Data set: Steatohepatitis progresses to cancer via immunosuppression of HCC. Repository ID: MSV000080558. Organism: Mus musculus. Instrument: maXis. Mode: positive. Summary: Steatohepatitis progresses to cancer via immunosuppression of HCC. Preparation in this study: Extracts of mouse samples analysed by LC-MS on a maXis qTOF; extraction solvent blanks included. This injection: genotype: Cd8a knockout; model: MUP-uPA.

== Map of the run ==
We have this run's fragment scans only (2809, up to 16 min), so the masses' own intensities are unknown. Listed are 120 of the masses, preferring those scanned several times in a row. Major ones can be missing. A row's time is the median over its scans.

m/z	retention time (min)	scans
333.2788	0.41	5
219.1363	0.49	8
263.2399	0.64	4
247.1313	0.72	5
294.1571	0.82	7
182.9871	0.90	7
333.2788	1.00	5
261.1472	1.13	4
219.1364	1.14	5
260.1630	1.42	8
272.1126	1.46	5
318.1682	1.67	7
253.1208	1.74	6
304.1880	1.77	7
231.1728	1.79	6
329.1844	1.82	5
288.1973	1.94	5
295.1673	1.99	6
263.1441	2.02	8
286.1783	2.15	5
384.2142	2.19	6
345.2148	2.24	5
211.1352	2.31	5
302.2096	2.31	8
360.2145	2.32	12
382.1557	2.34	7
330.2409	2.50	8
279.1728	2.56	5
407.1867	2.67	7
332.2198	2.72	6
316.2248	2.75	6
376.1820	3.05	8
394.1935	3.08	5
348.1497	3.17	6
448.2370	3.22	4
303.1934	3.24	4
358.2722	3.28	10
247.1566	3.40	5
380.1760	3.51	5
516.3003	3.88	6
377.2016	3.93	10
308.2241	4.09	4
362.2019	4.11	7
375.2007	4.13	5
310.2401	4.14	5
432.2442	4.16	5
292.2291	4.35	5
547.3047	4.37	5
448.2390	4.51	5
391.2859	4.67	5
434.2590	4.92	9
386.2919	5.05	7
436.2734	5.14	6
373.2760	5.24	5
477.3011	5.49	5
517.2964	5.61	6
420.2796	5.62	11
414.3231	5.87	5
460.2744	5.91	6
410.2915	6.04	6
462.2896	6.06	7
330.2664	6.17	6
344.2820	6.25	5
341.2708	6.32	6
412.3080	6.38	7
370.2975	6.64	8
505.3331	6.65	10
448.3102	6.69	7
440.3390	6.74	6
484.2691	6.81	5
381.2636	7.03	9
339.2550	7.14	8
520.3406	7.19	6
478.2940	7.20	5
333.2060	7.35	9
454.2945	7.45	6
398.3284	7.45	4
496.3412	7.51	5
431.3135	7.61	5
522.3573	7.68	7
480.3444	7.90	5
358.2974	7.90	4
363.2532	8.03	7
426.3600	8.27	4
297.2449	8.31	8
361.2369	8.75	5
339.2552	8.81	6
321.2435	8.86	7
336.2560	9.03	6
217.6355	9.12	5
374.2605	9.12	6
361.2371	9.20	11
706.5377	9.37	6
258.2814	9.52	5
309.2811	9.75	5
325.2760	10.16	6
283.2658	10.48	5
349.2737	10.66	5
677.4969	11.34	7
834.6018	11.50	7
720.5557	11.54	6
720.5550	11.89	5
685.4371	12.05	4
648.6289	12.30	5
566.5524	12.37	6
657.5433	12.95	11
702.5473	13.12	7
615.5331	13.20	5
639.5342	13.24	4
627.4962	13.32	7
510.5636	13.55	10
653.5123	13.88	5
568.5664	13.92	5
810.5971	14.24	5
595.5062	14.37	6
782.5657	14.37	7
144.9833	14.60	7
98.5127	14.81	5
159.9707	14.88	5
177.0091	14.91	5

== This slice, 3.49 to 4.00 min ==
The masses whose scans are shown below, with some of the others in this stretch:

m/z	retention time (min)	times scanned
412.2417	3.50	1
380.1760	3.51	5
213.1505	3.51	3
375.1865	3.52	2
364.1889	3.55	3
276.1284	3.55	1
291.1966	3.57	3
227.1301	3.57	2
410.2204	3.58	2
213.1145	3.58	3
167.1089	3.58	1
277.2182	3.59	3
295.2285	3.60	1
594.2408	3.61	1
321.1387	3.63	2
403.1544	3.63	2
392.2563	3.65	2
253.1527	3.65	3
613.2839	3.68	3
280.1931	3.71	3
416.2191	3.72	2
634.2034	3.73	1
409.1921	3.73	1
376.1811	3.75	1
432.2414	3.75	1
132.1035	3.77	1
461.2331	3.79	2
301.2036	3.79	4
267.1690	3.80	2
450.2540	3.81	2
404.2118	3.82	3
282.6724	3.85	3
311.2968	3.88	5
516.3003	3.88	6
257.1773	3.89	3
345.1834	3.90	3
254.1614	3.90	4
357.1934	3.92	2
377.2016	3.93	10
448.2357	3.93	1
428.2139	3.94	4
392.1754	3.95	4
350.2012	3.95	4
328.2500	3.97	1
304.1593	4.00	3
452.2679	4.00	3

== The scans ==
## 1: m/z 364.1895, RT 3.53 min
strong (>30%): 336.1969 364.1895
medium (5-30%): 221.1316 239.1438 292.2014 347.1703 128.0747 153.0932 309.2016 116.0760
Best ion formula, uncertain: C18H26N3O5+. A better scan would help confirm this.
Annotated peaks: 364.1895 precursor; 336.1969 C17H26N3O4+ (loss of CO); 292.2014 C16H26N3O2+ (loss of C2O3); 239.1438 C17H19O+ (loss of CH7N3O4); 153.0932 C9H13O2+

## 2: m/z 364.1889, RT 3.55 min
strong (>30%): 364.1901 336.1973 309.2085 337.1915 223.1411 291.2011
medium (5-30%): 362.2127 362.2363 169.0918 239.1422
Best ion formula, uncertain: C18H26N3O5+. A better scan would help confirm this.

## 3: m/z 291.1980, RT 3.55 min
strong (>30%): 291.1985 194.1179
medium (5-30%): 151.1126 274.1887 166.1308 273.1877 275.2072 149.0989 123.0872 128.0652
Best ion formula, uncertain: C18H27O3+. A better scan would help confirm this. Much of the strong signal is not assigned to this ion.

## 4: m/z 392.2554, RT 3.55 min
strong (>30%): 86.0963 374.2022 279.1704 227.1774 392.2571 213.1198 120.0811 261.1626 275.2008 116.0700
Best ion formula, uncertain: C21H34N3O4+.
Candidates for C21H33N3O4 [M+H]+, with the chance of each: Leu-Leu-Phe, CC(C)CC(N)C(=O)NC(CC(C)C)C(=O)NC(Cc1ccccc1)C(=O)O 0.15; Leu-Phe-Leu, CC(C)CC(N)C(=O)NC(Cc1ccccc1)C(=O)NC(CC(C)C)C(=O)O 0.05; Ile-Leu-Phe, CCC(C)C(N)C(=O)NC(CC(C)C)C(=O)NC(Cc1ccccc1)C(=O)O 0.04; Leu-Ile-Phe, CCC(C)C(NC(=O)C(N)CC(C)C)C(=O)NC(Cc1ccccc1)C(=O)O 0.04; Ile-Phe-Leu, CCC(C)C(N)C(=O)NC(Cc1ccccc1)C(=O)NC(CC(C)C)C(=O)O 0.04; other 0.68
Annotated peaks: 392.2571 precursor; 279.1704 C15H23N2O3+ (loss of C6H11NO); 227.1774 C12H23N2O2+ (loss of C9H11NO2); 120.0811 C8H10N+; 116.0700 C5H10NO2+; 86.0963 C5H12N+

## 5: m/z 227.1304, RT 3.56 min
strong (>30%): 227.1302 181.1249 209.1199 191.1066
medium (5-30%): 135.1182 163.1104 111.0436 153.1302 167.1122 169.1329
Best ion formula, uncertain: C12H19O4+. A better scan would help confirm this.
Annotated peaks: 227.1302 precursor; 209.1199 C12H17O3+ (loss of H2O); 191.1066 C12H15O2+ (loss of 2 H2O); 181.1249 C11H17O2+ (loss of CH2O2); 153.1302 C10H17O+ (loss of C2H2O3); 135.1182 C10H15+ (loss of C2H4O4); 111.0436 C6H7O2+ (loss of C6H12O2)

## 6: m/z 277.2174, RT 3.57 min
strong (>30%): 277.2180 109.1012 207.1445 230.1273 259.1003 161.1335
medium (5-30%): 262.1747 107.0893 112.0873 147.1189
Best ion formula, uncertain: C18H29O2+. A better scan would help confirm this. Much of the strong signal is not assigned to this ion.

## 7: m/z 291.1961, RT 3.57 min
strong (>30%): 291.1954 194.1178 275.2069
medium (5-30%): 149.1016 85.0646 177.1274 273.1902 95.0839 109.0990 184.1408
Best ion formula, uncertain: C18H27O3+. A better scan would help confirm this.

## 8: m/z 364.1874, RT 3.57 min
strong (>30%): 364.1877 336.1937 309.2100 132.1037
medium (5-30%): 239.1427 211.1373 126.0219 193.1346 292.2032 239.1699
Best ion formula, uncertain: C18H26N3O5+. A better scan would help confirm this.
Annotated peaks: 364.1877 precursor; 336.1937 C17H26N3O4+ (loss of CO); 292.2032 C16H26N3O2+ (loss of C2O3); 193.1346 C11H17N2O+ (loss of C7H9NO4); 132.1037 C6H14NO2+

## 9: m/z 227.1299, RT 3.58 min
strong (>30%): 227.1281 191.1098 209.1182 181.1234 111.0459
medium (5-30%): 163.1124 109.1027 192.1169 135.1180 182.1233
Best ion formula, uncertain: C12H19O4+.
Annotated peaks: 227.1281 precursor; 209.1182 C12H17O3+ (loss of H2O); 191.1098 C12H15O2+ (loss of 2 H2O); 181.1234 C11H17O2+ (loss of CH2O2); 163.1124 C11H15O+ (loss of CH2O2 + H2O); 135.1180 C10H15+ (loss of C2H4O4); 111.0459 C6H7O2+ (loss of C6H12O2); 109.1027 C8H13+ (loss of C4H6O4)

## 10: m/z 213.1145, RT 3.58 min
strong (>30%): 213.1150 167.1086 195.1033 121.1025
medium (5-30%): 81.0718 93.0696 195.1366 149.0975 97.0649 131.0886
Best ion formula, uncertain: C11H17O4+.
Annotated peaks: 213.1150 precursor; 195.1033 C11H15O3+ (loss of H2O); 167.1086 C10H15O2+ (loss of CH2O2); 149.0975 C10H13O+ (loss of CH2O2 + H2O); 121.1025 C9H13+ (loss of C2H4O4); 97.0649 C6H9O+ (loss of C5H8O3); 93.0696 C7H9+ (loss of C4H8O4); 81.0718 C6H9+ (loss of C5H8O4)

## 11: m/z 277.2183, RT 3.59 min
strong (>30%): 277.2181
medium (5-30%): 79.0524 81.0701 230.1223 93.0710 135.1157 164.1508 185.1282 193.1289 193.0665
Best ion formula, uncertain: C18H29O2+.

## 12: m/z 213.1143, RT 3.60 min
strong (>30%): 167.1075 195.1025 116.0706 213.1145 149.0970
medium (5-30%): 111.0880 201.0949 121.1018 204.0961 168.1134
Best ion formula, uncertain: C11H17O4+.
Annotated peaks: 213.1145 precursor; 195.1025 C11H15O3+ (loss of H2O); 167.1075 C10H15O2+ (loss of CH2O2); 149.0970 C10H13O+ (loss of CH2O2 + H2O); 121.1018 C9H13+ (loss of C2H4O4)

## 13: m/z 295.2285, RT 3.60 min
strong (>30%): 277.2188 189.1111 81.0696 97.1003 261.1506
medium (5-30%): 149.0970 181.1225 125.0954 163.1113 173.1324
Best ion formula, uncertain: C18H31O3+.

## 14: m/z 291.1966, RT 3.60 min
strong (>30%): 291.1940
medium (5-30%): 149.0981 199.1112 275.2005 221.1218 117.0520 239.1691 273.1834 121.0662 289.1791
Best ion formula, uncertain: C18H27O3+.

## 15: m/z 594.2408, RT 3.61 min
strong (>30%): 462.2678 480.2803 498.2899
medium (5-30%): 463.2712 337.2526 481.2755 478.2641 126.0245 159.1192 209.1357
C26H44NO10S2+; most likely C26H43NO10S2 as [M+H]+. No structure assigned. A better scan would help confirm this.
Annotated peaks: 498.2899 C26H44NO6S+ (loss of O4S); 480.2803 C22H42NO10+ (loss of C4H2S2); 337.2526 C24H33O+; 159.1192 C12H15+; 126.0245 C2H8NO3S+

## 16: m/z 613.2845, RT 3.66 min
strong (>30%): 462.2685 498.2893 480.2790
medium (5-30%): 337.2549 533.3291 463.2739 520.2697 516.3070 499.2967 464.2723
[M+NH4]+ of C26H45NO10S2; a weak lead is 3-Sulfocholyltaurine, CC(CCC(=O)NCCS(=O)(=O)O)C1CCC2C3C(O)CC4CC(OS(=O)(=O)O)CCC4(C)C3CC(O)C12C or something close to it. Class: Steroids and steroid derivatives.
Candidates for C26H45NO10S2 [M+NH4]+, with the chance of each: 3-Sulfocholyltaurine, CC(CCC(=O)NCCS(=O)(=O)O)C1CCC2C3C(O)CC4CC(OS(=O)(=O)O)CCC4(C)C3CC(O)C12C 0.24; CC(CCC(=O)NCCS(=O)(=O)O)C1CCC2C3C(OS(=O)(=O)O)CC4CC(O)CCC4(C)C3CC(O)C12C 0.10; CC(CCC(=O)NCCS(=O)(=O)O)C1CCC2C3C(OS(=O)(=O)O)C(O)C4CC(O)CCC4(C)C3CCC12C 0.04; other 0.62
Annotated peaks: 533.3291 C26H49N2O7S+ (loss of SO3); 520.2697 C21H46NO9S2+ (loss of C5H3NO)

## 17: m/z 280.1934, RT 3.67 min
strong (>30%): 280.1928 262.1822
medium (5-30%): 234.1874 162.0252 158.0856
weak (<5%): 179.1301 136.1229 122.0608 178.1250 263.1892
Best ion formula, uncertain: C16H26NO3+.
Annotated peaks: 280.1928 precursor; 262.1822 C16H24NO2+ (loss of H2O); 234.1874 C15H24NO+ (loss of CH2O2); 178.1250 C11H16NO+ (loss of C5H10O2); 122.0608 C7H8NO+ (loss of C9H18O2)

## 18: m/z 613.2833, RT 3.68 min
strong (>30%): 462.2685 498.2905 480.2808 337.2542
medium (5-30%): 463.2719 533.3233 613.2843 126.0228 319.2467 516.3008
[M+NH4]+ of C26H45NO10S2; a weak lead is 3-Sulfocholyltaurine, CC(CCC(=O)NCCS(=O)(=O)O)C1CCC2C3C(O)CC4CC(OS(=O)(=O)O)CCC4(C)C3CC(O)C12C or something close to it. Class: Steroids and steroid derivatives.
Candidates for C26H45NO10S2 [M+NH4]+, with the chance of each: 3-Sulfocholyltaurine, CC(CCC(=O)NCCS(=O)(=O)O)C1CCC2C3C(O)CC4CC(OS(=O)(=O)O)CCC4(C)C3CC(O)C12C 0.28; CC(CCC(=O)NCCS(=O)(=O)O)C1CCC2C3C(OS(=O)(=O)O)CC4CC(O)CCC4(C)C3CC(O)C12C 0.14; CC(CCC(=O)NCCS(=O)(=O)O)C1CCC2C3C(O)CC4CC(O)CCC4(C)C3CC(OS(=O)(=O)O)C12C (in silico) 0.03; other 0.55
Annotated peaks: 613.2843 precursor; 516.3008 C26H46NO7S+ (loss of H3NO3S); 498.2905 C23H48NO6S2+ (loss of C3HNO4); 126.0228 C2H8NO3S+

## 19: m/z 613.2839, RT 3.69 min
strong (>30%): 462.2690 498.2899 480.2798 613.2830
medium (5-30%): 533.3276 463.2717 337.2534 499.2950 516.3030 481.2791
[M+NH4]+ of C26H45NO10S2; a weak lead is 3-Sulfocholyltaurine, CC(CCC(=O)NCCS(=O)(=O)O)C1CCC2C3C(O)CC4CC(OS(=O)(=O)O)CCC4(C)C3CC(O)C12C or something close to it. Class: Steroids and steroid derivatives.
Candidates for C26H45NO10S2 [M+NH4]+, with the chance of each: 3-Sulfocholyltaurine, CC(CCC(=O)NCCS(=O)(=O)O)C1CCC2C3C(O)CC4CC(OS(=O)(=O)O)CCC4(C)C3CC(O)C12C 0.24; CC(CCC(=O)NCCS(=O)(=O)O)C1CCC2C3C(OS(=O)(=O)O)CC4CC(O)CCC4(C)C3CC(O)C12C 0.10; CC(CCC(=O)NCCS(=O)(=O)O)C1CCC2C3C(OS(=O)(=O)O)C(O)C4CC(O)CCC4(C)C3CCC12C 0.04; other 0.62
Annotated peaks: 613.2830 precursor; 533.3276 C26H49N2O7S+ (loss of SO3); 516.3030 C26H46NO7S+ (loss of H3NO3S)

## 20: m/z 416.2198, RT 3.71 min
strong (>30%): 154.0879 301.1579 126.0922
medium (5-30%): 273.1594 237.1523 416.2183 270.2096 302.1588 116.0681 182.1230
C22H30N3O5+; most likely C22H29N3O5 as [M+H]+. No structure assigned. A better scan would help confirm this.
Annotated peaks: 416.2183 precursor; 301.1579 C17H21N2O3+ (loss of C5H9NO2); 273.1594 C16H21N2O2+ (loss of C6H9NO3); 154.0879 C8H12NO2+; 126.0922 C7H12NO+

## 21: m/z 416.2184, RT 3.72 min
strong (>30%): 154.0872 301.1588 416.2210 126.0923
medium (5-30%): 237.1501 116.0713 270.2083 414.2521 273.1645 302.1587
Best ion formula, uncertain: C22H30N3O5+. A better scan would help confirm this.
Annotated peaks: 416.2210 precursor; 302.1587 C21H20NO+; 301.1588 C17H21N2O3+ (loss of C5H9NO2); 237.1501 C14H21O3+ (loss of C8H9N3O2); 154.0872 C8H12NO2+; 126.0923 C7H12NO+; 116.0713 C5H10NO2+

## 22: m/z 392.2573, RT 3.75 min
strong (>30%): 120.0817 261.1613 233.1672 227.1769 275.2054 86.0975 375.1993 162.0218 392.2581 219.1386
[M+H]+ of C21H33N3O4; a weak lead is Phe-Ile-Leu, CCC(C)C(NC(=O)C(N)Cc1ccccc1)C(=O)NC(CC(C)C)C(=O)O or something close to it. A better scan would help confirm this.
Annotated peaks: 392.2581 precursor; 275.2054 C18H27O2+ (loss of C3H7N3O2); 261.1613 C15H21N2O2+ (loss of C6H13NO2); 233.1672 C14H21N2O+ (loss of C7H13NO3); 227.1769 C12H23N2O2+ (loss of C9H11NO2); 219.1386 C14H19O2+ (loss of C7H15N3O2); 120.0817 C8H10N+; 86.0975 C5H12N+

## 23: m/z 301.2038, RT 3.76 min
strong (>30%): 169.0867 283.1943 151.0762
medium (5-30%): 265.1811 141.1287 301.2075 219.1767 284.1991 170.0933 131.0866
C16H29O5+; most likely C16H28O5 as [M+H]+. No structure assigned. A better scan would help confirm this.
Candidates for C16H28O5 [M+H]+, with the chance of each: CCCCCC(=O)CCC1C(O)CC(O)C1CCC(=O)O 0.17; other 0.83
Annotated peaks: 283.1943 C16H27O4+ (loss of H2O); 265.1811 C16H25O3+ (loss of 2 H2O); 219.1767 C15H23O+; 169.0867 C9H13O3+ (loss of C7H16O2); 151.0762 C9H11O2+; 141.1287 C9H17O+ (loss of C7H12O4); 131.0866 C10H11+

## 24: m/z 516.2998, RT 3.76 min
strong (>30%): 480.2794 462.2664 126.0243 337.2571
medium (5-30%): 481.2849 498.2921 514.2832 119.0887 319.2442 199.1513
[M+H]+ of C26H45NO7S; best candidate, uncertain: taurohyocholic acid, CC(CCC(=O)NCCS(=O)(=O)O)C1CCC2C3C(O)C(O)C4CC(O)CCC4(C)C3CCC12C.
Candidates for C26H45NO7S [M+H]+, with the chance of each: taurohyocholic acid, CC(CCC(=O)NCCS(=O)(=O)O)C1CCC2C3C(O)C(O)C4CC(O)CCC4(C)C3CCC12C 0.53; CC(CCC(=O)NCCS(=O)(=O)O)C1CCC2C3CC(O)C4CC(O)CCC4(C)C3CC(O)C12C 0.07; CC(CCC(=O)NCCS(=O)(=O)O)C1CCC2C3(O)CCC4CC(O)CCC4(C)C3CC(O)C12C 0.05; other 0.35
Annotated peaks: 498.2921 C26H44NO6S+ (loss of H2O); 480.2794 C26H42NO5S+ (loss of 2 H2O); 462.2664 C26H40NO4S+ (loss of 3 H2O); 126.0243 C2H8NO3S+; 119.0887 C6H15S+

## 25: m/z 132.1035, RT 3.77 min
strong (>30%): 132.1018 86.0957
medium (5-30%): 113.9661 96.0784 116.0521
Best ion formula, uncertain: C6H14NO2+.
Candidates for C6H13NO2 [M+H]+, with the chance of each: Leucine, CC(C)CC(N)C(=O)O 0.30; other 0.70
Annotated peaks: 132.1018 precursor; 86.0957 C5H12N+ (loss of CH2O2)

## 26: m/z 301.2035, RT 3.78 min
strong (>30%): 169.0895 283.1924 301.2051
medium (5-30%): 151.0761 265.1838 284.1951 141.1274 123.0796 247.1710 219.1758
C16H29O5+; most likely C16H28O5 as [M+H]+. No structure assigned.
Candidates for C16H28O5 [M+H]+, with the chance of each: CCCCCC(=O)CCC1C(O)CC(O)C1CCC(=O)O 0.21; other 0.79
Annotated peaks: 301.2051 precursor; 283.1924 C16H27O4+ (loss of H2O); 265.1838 C16H25O3+ (loss of 2 H2O); 247.1710 C16H23O2+ (loss of 3 H2O); 219.1758 C15H23O+; 151.0761 C9H11O2+; 141.1274 C9H17O+ (loss of C7H12O4); 123.0796 C8H11O+ (loss of C8H18O4)

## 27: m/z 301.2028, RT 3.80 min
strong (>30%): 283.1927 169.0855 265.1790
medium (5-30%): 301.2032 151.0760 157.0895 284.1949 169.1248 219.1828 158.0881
C16H29O5+; most likely C16H28O5 as [M+H]+. No structure assigned.
Candidates for C16H28O5 [M+H]+, with the chance of each: CCCCCC(=O)CCC1C(O)CC(O)C1CCC(=O)O 0.20; other 0.80
Annotated peaks: 301.2032 precursor; 283.1927 C16H27O4+ (loss of H2O); 265.1790 C16H25O3+ (loss of 2 H2O); 169.1248 C10H17O2+ (loss of C6H12O3); 169.0855 C9H13O3+ (loss of C7H16O2); 151.0760 C9H11O2+

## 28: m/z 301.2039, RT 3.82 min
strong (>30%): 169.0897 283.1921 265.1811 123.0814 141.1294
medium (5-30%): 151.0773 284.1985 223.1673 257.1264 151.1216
C16H29O5+; most likely C16H28O5 as [M+H]+. No structure assigned. A better scan would help confirm this.
Candidates for C16H28O5 [M+H]+, with the chance of each: CCCCCC(=O)CCC1C(O)CC(O)C1CCC(=O)O 0.17; other 0.83
Annotated peaks: 283.1921 C16H27O4+ (loss of H2O); 265.1811 C16H25O3+ (loss of 2 H2O); 151.0773 C9H11O2+; 141.1294 C9H17O+ (loss of C7H12O4); 123.0814 C8H11O+ (loss of C8H18O4)

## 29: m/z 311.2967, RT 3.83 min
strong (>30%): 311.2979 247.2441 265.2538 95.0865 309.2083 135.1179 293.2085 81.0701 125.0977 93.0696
C20H39O2+; most likely C20H38O2 as [M+H]+. No structure assigned.
Annotated peaks: 311.2979 precursor; 265.2538 C18H33O+ (loss of C2H6O); 247.2441 C18H31+; 135.1179 C10H15+; 125.0977 C8H13O+ (loss of C12H26O); 95.0865 C7H11+; 93.0696 C7H9+; 81.0701 C6H9+

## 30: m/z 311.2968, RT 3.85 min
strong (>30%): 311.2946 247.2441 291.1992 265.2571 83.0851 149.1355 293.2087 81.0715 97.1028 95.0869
C20H39O2+; most likely C20H38O2 as [M+H]+. No structure assigned.

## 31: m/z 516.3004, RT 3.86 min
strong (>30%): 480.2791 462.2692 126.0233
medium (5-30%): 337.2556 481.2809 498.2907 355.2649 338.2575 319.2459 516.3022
[M+H]+ of C26H45NO7S; best candidate, uncertain: taurohyocholic acid, CC(CCC(=O)NCCS(=O)(=O)O)C1CCC2C3C(O)C(O)C4CC(O)CCC4(C)C3CCC12C. Class: Steroids and steroid derivatives.
Candidates for C26H45NO7S [M+H]+, with the chance of each: taurohyocholic acid, CC(CCC(=O)NCCS(=O)(=O)O)C1CCC2C3C(O)C(O)C4CC(O)CCC4(C)C3CCC12C 0.55; CC(CCC(=O)NCCS(=O)(=O)O)C1CCC2C3CC(O)C4CC(O)CCC4(C)C3CC(O)C12C 0.07; CC(CCC(=O)NCCS(=O)(=O)O)C1CCC2C3(O)CCC4CC(O)CCC4(C)C3CC(O)C12C 0.05; other 0.33
Annotated peaks: 516.3022 precursor; 498.2907 C26H44NO6S+ (loss of H2O); 480.2791 C26H42NO5S+ (loss of 2 H2O); 462.2692 C26H40NO4S+ (loss of 3 H2O); 126.0233 C2H8NO3S+

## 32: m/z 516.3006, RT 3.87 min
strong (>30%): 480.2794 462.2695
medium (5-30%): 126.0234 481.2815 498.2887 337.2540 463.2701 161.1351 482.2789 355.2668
[M+H]+ of C26H45NO7S; best candidate, uncertain: taurohyocholic acid, CC(CCC(=O)NCCS(=O)(=O)O)C1CCC2C3C(O)C(O)C4CC(O)CCC4(C)C3CCC12C.
Candidates for C26H45NO7S [M+H]+, with the chance of each: taurohyocholic acid, CC(CCC(=O)NCCS(=O)(=O)O)C1CCC2C3C(O)C(O)C4CC(O)CCC4(C)C3CCC12C 0.56; CC(CCC(=O)NCCS(=O)(=O)O)C1CCC2C3CC(O)C4CC(O)CCC4(C)C3CC(O)C12C 0.07; CC(CCC(=O)NCCS(=O)(=O)O)C1CCC2C3(O)CCC4CC(O)CCC4(C)C3CC(O)C12C 0.05; other 0.32
Annotated peaks: 498.2887 C26H44NO6S+ (loss of H2O); 480.2794 C26H42NO5S+ (loss of 2 H2O); 462.2695 C26H40NO4S+ (loss of 3 H2O); 337.2540 C24H33O+; 126.0234 C2H8NO3S+

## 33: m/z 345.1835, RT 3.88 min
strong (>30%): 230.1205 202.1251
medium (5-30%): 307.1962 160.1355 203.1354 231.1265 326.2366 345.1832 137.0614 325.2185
C19H25N2O4+; most likely C19H24N2O4 as [M+H]+. No structure assigned. A better scan would help confirm this.
Annotated peaks: 345.1832 precursor; 230.1205 C14H16NO2+ (loss of C5H9NO2); 202.1251 C13H16NO+ (loss of C6H9NO3); 160.1355 C8H18NO2+ (loss of C11H7NO2); 137.0614 C8H9O2+

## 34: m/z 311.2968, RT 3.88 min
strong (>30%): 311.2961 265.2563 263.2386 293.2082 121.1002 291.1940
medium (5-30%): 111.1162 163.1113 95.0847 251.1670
Best ion formula, uncertain: C20H39O2+. A better scan would help confirm this.

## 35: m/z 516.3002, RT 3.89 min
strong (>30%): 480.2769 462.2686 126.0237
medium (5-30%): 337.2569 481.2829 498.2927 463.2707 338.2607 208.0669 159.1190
[M+H]+ of C26H45NO7S; best candidate, uncertain: taurohyocholic acid, CC(CCC(=O)NCCS(=O)(=O)O)C1CCC2C3C(O)C(O)C4CC(O)CCC4(C)C3CCC12C. Class: Steroids and steroid derivatives.
Candidates for C26H45NO7S [M+H]+, with the chance of each: taurohyocholic acid, CC(CCC(=O)NCCS(=O)(=O)O)C1CCC2C3C(O)C(O)C4CC(O)CCC4(C)C3CCC12C 0.55; CC(CCC(=O)NCCS(=O)(=O)O)C1CCC2C3CC(O)C4CC(O)CCC4(C)C3CC(O)C12C 0.07; CC(CCC(=O)NCCS(=O)(=O)O)C1CCC2C3(O)CCC4CC(O)CCC4(C)C3CC(O)C12C 0.05; other 0.33
Annotated peaks: 498.2927 C26H44NO6S+ (loss of H2O); 480.2769 C26H42NO5S+ (loss of 2 H2O); 462.2686 C26H40NO4S+ (loss of 3 H2O); 208.0669 C7H14NO4S+; 159.1190 C12H15+; 126.0237 C2H8NO3S+

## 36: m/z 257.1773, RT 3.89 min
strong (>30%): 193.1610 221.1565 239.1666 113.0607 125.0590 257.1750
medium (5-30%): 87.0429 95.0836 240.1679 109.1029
Best ion formula, uncertain: C14H25O4+. A better scan would help confirm this.
Annotated peaks: 257.1750 precursor; 239.1666 C14H23O3+ (loss of H2O); 221.1565 C14H21O2+ (loss of 2 H2O); 193.1610 C13H21O+ (loss of CH2O2 + H2O); 125.0590 C7H9O2+ (loss of C7H16O2); 113.0607 C6H9O2+ (loss of C8H16O2); 109.1029 C8H13+ (loss of C6H12O4); 87.0429 C4H7O2+ (loss of C10H18O2)

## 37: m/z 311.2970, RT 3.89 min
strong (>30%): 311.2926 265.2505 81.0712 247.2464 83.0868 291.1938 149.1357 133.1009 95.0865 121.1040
Best ion formula, uncertain: C20H39O2+.

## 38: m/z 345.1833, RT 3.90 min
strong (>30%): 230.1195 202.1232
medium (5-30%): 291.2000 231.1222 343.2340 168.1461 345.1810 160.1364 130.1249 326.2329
C19H25N2O4+; most likely C19H24N2O4 as [M+H]+. No structure assigned. A better scan would help confirm this.
Annotated peaks: 345.1810 precursor; 230.1195 C14H16NO2+ (loss of C5H9NO2); 202.1232 C13H16NO+ (loss of C6H9NO3); 130.1249 C7H16NO+

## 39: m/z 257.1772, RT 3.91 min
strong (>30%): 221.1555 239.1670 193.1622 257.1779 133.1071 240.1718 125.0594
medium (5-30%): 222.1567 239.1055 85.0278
C14H25O4+; most likely C14H24O4 as [M+H]+. No structure assigned.
Annotated peaks: 257.1779 precursor; 239.1670 C14H23O3+ (loss of H2O); 221.1555 C14H21O2+ (loss of 2 H2O); 193.1622 C13H21O+ (loss of CH2O2 + H2O); 125.0594 C7H9O2+ (loss of C7H16O2); 85.0278 C4H5O2+ (loss of C10H20O2)

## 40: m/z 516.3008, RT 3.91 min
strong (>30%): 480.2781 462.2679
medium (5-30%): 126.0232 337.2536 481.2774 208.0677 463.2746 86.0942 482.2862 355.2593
[M+H]+ of C26H45NO7S; best candidate, uncertain: taurohyocholic acid, CC(CCC(=O)NCCS(=O)(=O)O)C1CCC2C3C(O)C(O)C4CC(O)CCC4(C)C3CCC12C. Class: Steroids and steroid derivatives.
Candidates for C26H45NO7S [M+H]+, with the chance of each: taurohyocholic acid, CC(CCC(=O)NCCS(=O)(=O)O)C1CCC2C3C(O)C(O)C4CC(O)CCC4(C)C3CCC12C 0.53; CC(CCC(=O)NCCS(=O)(=O)O)C1CCC2C3CC(O)C4CC(O)CCC4(C)C3CC(O)C12C 0.07; CC(CCC(=O)NCCS(=O)(=O)O)C1CCC2C3(O)CCC4CC(O)CCC4(C)C3CC(O)C12C 0.05; other 0.35
Annotated peaks: 480.2781 C26H42NO5S+ (loss of 2 H2O); 463.2746 C23H43O7S+ (loss of C3H3N); 462.2679 C26H40NO4S+ (loss of 3 H2O); 337.2536 C24H33O+; 126.0232 C2H8NO3S+

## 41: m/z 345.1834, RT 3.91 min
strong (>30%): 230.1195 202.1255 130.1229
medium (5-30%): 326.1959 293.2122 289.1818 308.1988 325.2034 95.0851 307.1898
Ion formula C19H25N2O4+; adduct and structure open. A better scan would help confirm this.

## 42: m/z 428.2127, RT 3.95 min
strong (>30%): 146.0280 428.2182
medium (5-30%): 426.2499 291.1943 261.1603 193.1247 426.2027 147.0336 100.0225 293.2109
Best ion formula, uncertain: C17H34NO11+. The call may need more than this one scan. Much of the strong signal is not assigned to this ion.

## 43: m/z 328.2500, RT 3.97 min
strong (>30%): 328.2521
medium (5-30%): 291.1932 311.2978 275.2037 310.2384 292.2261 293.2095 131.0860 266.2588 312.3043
Best ion formula, uncertain: C18H34NO4+.

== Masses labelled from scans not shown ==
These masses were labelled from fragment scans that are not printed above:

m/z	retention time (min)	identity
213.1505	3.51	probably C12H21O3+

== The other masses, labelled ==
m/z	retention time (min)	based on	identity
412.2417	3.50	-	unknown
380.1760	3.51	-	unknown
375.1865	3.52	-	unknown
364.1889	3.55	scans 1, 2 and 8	tentatively C18H26N3O5+
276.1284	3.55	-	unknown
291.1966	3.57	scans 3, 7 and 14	tentatively C18H27O3+ (the spectrum may be mixed)
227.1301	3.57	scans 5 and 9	tentatively C12H19O4+
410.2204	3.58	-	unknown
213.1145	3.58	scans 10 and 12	tentatively C11H17O4+
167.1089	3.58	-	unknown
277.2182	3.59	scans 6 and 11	tentatively C18H29O2+ (the spectrum may be mixed)
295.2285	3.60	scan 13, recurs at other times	tentatively C18H31O3+ (perhaps background, or a peak's tail)
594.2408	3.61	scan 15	probably C26H43NO10S2 [M+H]+
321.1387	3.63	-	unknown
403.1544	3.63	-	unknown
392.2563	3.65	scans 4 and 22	tentatively Phe-Ile-Leu or an isomer, C21H33N3O4 [M+H]+
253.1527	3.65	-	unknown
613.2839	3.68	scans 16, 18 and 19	tentatively 3-Sulfocholyltaurine or an isomer, C26H45NO10S2 [M+NH4]+
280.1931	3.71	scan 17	tentatively C16H26NO3+
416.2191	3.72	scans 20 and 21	probably C22H29N3O5 [M+H]+
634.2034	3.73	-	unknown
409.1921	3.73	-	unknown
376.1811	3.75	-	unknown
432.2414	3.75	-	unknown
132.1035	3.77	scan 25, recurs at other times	tentatively C6H14NO2+ (perhaps background, or a peak's tail)
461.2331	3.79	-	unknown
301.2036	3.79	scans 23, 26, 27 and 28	probably C16H28O5 [M+H]+
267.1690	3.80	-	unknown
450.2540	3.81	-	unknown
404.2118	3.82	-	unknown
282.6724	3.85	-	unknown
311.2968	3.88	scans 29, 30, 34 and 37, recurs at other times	probably C20H38O2 [M+H]+ (perhaps background, or a peak's tail)
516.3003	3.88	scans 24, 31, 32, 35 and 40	tentatively taurohyocholic acid, C26H45NO7S [M+H]+
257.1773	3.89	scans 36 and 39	probably C14H24O4 [M+H]+
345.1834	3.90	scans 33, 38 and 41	probably C19H24N2O4 [M+H]+
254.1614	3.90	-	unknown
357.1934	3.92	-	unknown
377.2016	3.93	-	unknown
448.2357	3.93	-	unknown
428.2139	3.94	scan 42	tentatively C17H34NO11+ (the spectrum may be mixed)
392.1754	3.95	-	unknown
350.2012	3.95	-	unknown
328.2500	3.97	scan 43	tentatively C18H34NO4+
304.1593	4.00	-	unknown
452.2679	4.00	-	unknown